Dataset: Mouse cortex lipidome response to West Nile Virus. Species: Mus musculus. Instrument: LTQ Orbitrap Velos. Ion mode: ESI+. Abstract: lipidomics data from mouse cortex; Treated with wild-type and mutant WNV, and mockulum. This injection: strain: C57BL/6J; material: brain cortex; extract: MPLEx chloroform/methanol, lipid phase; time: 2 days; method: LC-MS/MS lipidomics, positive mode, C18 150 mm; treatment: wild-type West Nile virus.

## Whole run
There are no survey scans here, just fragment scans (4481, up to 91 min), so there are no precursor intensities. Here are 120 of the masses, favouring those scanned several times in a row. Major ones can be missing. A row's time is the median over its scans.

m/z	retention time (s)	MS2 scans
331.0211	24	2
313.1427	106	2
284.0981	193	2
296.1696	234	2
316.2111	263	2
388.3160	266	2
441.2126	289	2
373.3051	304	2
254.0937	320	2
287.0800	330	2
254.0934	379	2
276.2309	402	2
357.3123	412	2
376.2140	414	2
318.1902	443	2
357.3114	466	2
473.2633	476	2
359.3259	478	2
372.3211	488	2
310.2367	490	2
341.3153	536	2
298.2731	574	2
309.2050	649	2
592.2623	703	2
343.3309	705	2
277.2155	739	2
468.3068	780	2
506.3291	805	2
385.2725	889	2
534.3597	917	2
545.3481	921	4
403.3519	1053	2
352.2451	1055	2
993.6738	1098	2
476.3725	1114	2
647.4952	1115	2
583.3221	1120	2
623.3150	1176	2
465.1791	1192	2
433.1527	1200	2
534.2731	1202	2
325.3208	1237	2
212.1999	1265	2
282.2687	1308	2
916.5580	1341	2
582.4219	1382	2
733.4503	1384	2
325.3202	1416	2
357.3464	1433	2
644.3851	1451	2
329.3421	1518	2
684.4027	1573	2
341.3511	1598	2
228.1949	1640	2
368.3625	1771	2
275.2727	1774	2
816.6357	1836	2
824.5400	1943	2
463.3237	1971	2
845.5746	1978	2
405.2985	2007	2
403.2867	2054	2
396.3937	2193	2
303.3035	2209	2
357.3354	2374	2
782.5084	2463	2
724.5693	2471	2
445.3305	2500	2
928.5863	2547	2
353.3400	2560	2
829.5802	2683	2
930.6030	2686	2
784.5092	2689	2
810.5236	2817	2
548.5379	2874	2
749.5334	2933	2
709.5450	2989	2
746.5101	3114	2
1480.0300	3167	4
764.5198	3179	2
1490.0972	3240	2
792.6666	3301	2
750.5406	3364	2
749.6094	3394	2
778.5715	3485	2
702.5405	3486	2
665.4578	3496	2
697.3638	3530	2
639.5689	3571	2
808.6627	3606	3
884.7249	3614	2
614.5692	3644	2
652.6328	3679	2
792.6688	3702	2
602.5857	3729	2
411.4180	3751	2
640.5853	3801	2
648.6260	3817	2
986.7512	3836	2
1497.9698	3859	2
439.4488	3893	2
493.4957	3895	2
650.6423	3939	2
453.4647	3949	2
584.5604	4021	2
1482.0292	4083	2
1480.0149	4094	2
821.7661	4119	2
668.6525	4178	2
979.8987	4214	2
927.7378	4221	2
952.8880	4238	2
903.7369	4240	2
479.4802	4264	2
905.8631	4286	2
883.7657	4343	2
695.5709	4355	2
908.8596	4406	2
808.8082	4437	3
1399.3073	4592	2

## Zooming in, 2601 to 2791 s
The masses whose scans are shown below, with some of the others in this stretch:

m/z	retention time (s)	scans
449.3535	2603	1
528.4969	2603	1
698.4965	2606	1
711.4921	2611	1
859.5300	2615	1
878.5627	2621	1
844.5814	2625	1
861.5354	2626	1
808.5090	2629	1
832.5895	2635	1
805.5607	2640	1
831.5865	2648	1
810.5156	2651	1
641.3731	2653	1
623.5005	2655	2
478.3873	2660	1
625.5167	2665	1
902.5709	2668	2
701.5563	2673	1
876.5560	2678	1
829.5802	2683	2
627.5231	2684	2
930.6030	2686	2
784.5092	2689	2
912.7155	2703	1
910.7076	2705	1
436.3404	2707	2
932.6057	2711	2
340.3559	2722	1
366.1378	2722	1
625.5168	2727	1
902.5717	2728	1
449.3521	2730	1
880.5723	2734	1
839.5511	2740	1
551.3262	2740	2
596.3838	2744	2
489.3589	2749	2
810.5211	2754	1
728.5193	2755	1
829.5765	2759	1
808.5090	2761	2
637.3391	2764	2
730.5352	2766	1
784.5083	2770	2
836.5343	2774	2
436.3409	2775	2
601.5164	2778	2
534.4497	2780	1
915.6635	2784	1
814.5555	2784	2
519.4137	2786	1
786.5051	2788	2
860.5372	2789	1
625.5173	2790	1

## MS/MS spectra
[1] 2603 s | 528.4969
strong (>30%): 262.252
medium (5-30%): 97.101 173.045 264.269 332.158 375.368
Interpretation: Composition C32H66NO4+; not identified further.
Assigned peaks:
  264.269 C18H34N+
  262.252 C18H32N+
  97.101 C7H13+

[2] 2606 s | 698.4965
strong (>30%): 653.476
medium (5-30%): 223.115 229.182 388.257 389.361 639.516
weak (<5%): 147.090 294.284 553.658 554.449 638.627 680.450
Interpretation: Best ion formula, uncertain: C42H68NO7+.
Assigned peaks:
  653.476 C41H65O6+
  389.361 C23H49O4+

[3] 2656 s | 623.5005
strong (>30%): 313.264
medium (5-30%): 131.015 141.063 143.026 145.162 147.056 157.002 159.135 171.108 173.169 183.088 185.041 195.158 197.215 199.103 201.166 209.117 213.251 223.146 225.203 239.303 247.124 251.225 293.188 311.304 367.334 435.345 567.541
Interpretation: Composition C41H67O4+; not identified further. A better scan would help confirm this. Much of the strong signal is not assigned to this ion.

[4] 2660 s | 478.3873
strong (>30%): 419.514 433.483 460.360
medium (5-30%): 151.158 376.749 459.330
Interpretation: Best ion formula, uncertain: C29H52NO4+.

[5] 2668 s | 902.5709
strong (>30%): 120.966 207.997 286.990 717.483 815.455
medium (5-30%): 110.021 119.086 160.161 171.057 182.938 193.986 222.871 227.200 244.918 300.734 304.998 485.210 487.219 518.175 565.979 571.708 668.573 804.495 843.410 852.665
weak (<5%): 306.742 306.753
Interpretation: Best ion formula, uncertain: C47H85NO13P+. This ion alone may not settle the call.
Assigned peaks:
  717.483 C41H67NO9+•
  668.573 C40H79NO4P+
  227.200 C14H27O2+
  119.086 C9H11+

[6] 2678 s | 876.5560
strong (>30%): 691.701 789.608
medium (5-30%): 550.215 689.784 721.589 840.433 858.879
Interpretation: Best ion formula, uncertain: C45H83NO13P+. Much of the strong signal is not assigned to this ion.

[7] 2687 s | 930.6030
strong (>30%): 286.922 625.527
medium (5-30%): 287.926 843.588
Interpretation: Best ion formula, uncertain: C49H89NO13P+.

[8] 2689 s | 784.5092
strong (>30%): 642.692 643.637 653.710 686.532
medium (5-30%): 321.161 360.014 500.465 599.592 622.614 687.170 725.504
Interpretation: Composition C42H75NO10P+; not identified further. A better scan would help confirm this.

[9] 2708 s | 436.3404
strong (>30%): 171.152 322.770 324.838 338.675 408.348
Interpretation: Composition C26H46NO4+; not identified further.

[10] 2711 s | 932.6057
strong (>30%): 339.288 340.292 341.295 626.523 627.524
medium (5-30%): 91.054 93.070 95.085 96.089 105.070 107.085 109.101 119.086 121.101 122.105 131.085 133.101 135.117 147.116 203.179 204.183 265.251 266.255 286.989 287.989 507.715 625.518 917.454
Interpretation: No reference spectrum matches. No formula scored well. Low-mass fragments fit 147.116 C11H15+, 135.117 C10H15+, 133.101 C10H13+, 131.085 C10H11+, 121.101 C9H13+, 119.086 C9H11+, 109.101 C8H13+, 107.085 C8H11+, 105.070 C8H9+, 95.085 C7H11+, 93.070 C7H9+, 91.054 C7H7+.

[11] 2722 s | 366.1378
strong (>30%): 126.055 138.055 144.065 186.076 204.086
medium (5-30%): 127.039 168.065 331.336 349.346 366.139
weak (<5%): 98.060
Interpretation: C14H25NO11, seen as [M+H-H2O]+. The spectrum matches Glycan Lacto-N-biose, CC(=O)NC1C(O)OC(CO)C(O)C1OC1OC(CO)C(O)C(O)C1O (MSI level 2). A positional isomer or stereoisomer could give the same spectrum.
Assigned peaks:
  366.139 C14H24NO10+ precursor
  204.086 C8H14NO5+
  186.076 C8H12NO4+
  168.065 C8H10NO3+
  144.065 C6H10NO3+
  138.055 C7H8NO2+
  127.039 C6H7O3+
  126.055 C6H8NO2+
  98.060 C5H8NO+

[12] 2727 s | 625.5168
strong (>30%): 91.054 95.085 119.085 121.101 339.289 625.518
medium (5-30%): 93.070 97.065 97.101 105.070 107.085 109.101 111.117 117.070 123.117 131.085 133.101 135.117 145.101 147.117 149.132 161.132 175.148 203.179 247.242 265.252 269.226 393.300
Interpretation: Composition C41H69O4+; not identified further.
Assigned peaks:
  625.518 C41H69O4+ precursor
  393.300 C24H41O4+
  339.289 C21H39O3+
  269.226 C20H29+
  265.252 C18H33O+
  247.242 C18H31+
  203.179 C15H23+
  175.148 C13H19+
  161.132 C12H17+
  149.132 C11H17+
  147.117 C11H15+
  145.101 C11H13+
  135.117 C10H15+
  133.101 C10H13+
  131.085 C10H11+
  123.117 C9H15+
  121.101 C9H13+
  119.085 C9H11+
  117.070 C9H9+
  111.117 C8H15+
  109.101 C8H13+
  107.085 C8H11+
  105.070 C8H9+
  97.101 C7H13+
  97.065 C6H9O+
  95.085 C7H11+
  93.070 C7H9+
  91.054 C7H7+

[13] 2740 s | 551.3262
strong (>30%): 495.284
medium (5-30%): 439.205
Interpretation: Composition C34H48O4P+; not identified further. A better scan would help confirm this.

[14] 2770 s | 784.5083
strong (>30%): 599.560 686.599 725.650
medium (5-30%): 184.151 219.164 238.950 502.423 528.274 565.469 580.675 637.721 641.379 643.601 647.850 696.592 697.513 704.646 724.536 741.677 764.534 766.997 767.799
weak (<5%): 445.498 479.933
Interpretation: Best ion formula, uncertain: C42H75NO10P+.

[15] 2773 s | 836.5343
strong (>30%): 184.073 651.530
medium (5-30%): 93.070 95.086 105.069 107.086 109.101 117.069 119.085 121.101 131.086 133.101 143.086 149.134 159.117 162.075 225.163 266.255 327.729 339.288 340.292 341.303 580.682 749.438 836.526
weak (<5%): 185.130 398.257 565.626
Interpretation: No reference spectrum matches. No formula scored well. Low-mass fragments fit 159.117 C12H15+, 143.086 C11H11+, 133.101 C10H13+, 131.086 C10H11+, 121.101 C9H13+, 119.085 C9H11+, 117.069 C9H9+, 109.101 C8H13+, 107.086 C8H11+, 105.069 C8H9+, 95.086 C7H11+, 93.070 C7H9+.

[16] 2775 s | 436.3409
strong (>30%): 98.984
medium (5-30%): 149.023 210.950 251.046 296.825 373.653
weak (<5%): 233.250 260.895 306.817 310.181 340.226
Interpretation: Best ion formula, uncertain: C26H46NO4+. Much of the strong signal is not assigned to this ion.

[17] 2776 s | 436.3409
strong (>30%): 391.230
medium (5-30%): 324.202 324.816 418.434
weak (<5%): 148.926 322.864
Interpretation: Best ion formula, uncertain: C26H46NO4+. A better scan would help confirm this. Much of the strong signal is not assigned to this ion.

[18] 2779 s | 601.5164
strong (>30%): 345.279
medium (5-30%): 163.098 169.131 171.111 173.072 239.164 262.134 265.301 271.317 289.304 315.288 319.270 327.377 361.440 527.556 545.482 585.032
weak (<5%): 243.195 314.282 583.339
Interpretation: Best ion formula, uncertain: C39H69O4+.
Assigned peaks:
  345.279 C23H37O2+
  315.288 C19H39O3+
  243.195 C14H27O3+
  239.164 C14H23O3+

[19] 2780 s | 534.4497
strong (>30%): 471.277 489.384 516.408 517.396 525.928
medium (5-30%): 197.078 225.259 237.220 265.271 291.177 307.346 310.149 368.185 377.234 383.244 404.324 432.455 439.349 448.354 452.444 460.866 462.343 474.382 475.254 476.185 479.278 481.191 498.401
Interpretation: Best ion formula, uncertain: C33H60NO4+. Much of the strong signal is not assigned to this ion.

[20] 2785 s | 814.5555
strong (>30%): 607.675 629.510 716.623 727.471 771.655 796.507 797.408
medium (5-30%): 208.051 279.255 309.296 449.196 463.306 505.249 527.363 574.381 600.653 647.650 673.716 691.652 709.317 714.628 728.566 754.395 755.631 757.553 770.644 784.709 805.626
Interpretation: Best ion formula, uncertain: C44H81NO10P+. Much of the strong signal is not assigned to this ion.

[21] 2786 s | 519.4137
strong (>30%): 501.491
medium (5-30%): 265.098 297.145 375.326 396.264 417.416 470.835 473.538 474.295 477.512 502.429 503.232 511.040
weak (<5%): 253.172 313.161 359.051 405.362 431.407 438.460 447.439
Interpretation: Best ion formula, uncertain: C31H55N2O4+. A better scan would help confirm this. Much of the strong signal is not assigned to this ion.

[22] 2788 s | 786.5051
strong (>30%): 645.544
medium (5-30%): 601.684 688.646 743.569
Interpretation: Composition C45H73NO8P+; not identified further. A better scan would help confirm this.

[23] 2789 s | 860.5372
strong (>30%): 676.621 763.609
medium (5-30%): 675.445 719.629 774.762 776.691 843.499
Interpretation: Best ion formula, uncertain: C48H79NO10P+. A better scan would help confirm this. Much of the strong signal is not assigned to this ion.

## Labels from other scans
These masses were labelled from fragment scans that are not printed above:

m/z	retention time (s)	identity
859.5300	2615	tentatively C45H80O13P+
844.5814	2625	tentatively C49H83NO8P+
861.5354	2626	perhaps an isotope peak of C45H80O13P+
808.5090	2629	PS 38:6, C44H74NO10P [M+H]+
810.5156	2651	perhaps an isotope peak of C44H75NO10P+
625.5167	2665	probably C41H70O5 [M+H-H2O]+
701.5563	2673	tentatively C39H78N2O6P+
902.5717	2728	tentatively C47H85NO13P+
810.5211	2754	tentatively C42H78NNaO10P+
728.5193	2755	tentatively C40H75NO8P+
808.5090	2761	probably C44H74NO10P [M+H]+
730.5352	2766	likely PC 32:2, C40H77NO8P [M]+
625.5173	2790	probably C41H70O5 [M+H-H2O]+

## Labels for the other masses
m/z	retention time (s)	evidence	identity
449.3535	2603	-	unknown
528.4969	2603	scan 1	C32H66NO4+
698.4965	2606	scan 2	tentatively C42H68NO7+
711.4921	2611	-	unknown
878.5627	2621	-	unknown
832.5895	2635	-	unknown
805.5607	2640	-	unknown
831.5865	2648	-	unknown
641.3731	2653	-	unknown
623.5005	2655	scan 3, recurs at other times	probably C41H67O4+ (the spectrum may be mixed) (perhaps background, or a peak's tail)
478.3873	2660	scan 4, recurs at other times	tentatively C29H52NO4+ (perhaps background, or a peak's tail)
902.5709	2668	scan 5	tentatively C47H85NO13P+
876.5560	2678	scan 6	tentatively C45H83NO13P+ (the spectrum may be mixed)
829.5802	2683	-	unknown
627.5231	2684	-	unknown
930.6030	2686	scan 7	tentatively C49H89NO13P+
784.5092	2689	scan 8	probably C42H75NO10P+
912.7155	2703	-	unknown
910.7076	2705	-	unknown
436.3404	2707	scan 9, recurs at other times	probably C26H46NO4+ (perhaps background, or a peak's tail)
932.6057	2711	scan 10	unknown
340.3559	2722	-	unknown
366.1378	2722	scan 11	putatively Glycan Lacto-N-biose or an isomer, C14H25NO11 [M+H-H2O]+
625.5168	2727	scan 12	C41H69O4+
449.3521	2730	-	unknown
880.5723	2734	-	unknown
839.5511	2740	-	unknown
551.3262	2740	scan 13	probably C34H48O4P+
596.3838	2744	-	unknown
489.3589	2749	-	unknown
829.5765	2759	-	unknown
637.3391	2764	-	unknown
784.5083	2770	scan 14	tentatively C42H75NO10P+
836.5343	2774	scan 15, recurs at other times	unknown (perhaps background, or a peak's tail)
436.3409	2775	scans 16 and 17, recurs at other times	tentatively C26H46NO4+ (the spectrum may be mixed) (perhaps background, or a peak's tail)
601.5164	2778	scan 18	tentatively C39H69O4+
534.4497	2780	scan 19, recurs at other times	tentatively C33H60NO4+ (the spectrum may be mixed) (perhaps background, or a peak's tail)
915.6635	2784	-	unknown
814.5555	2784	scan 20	tentatively C44H81NO10P+ (the spectrum may be mixed)
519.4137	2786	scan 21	tentatively C31H55N2O4+ (the spectrum may be mixed)
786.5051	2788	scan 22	probably C45H73NO8P+
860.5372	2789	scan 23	tentatively C48H79NO10P+ (the spectrum may be mixed)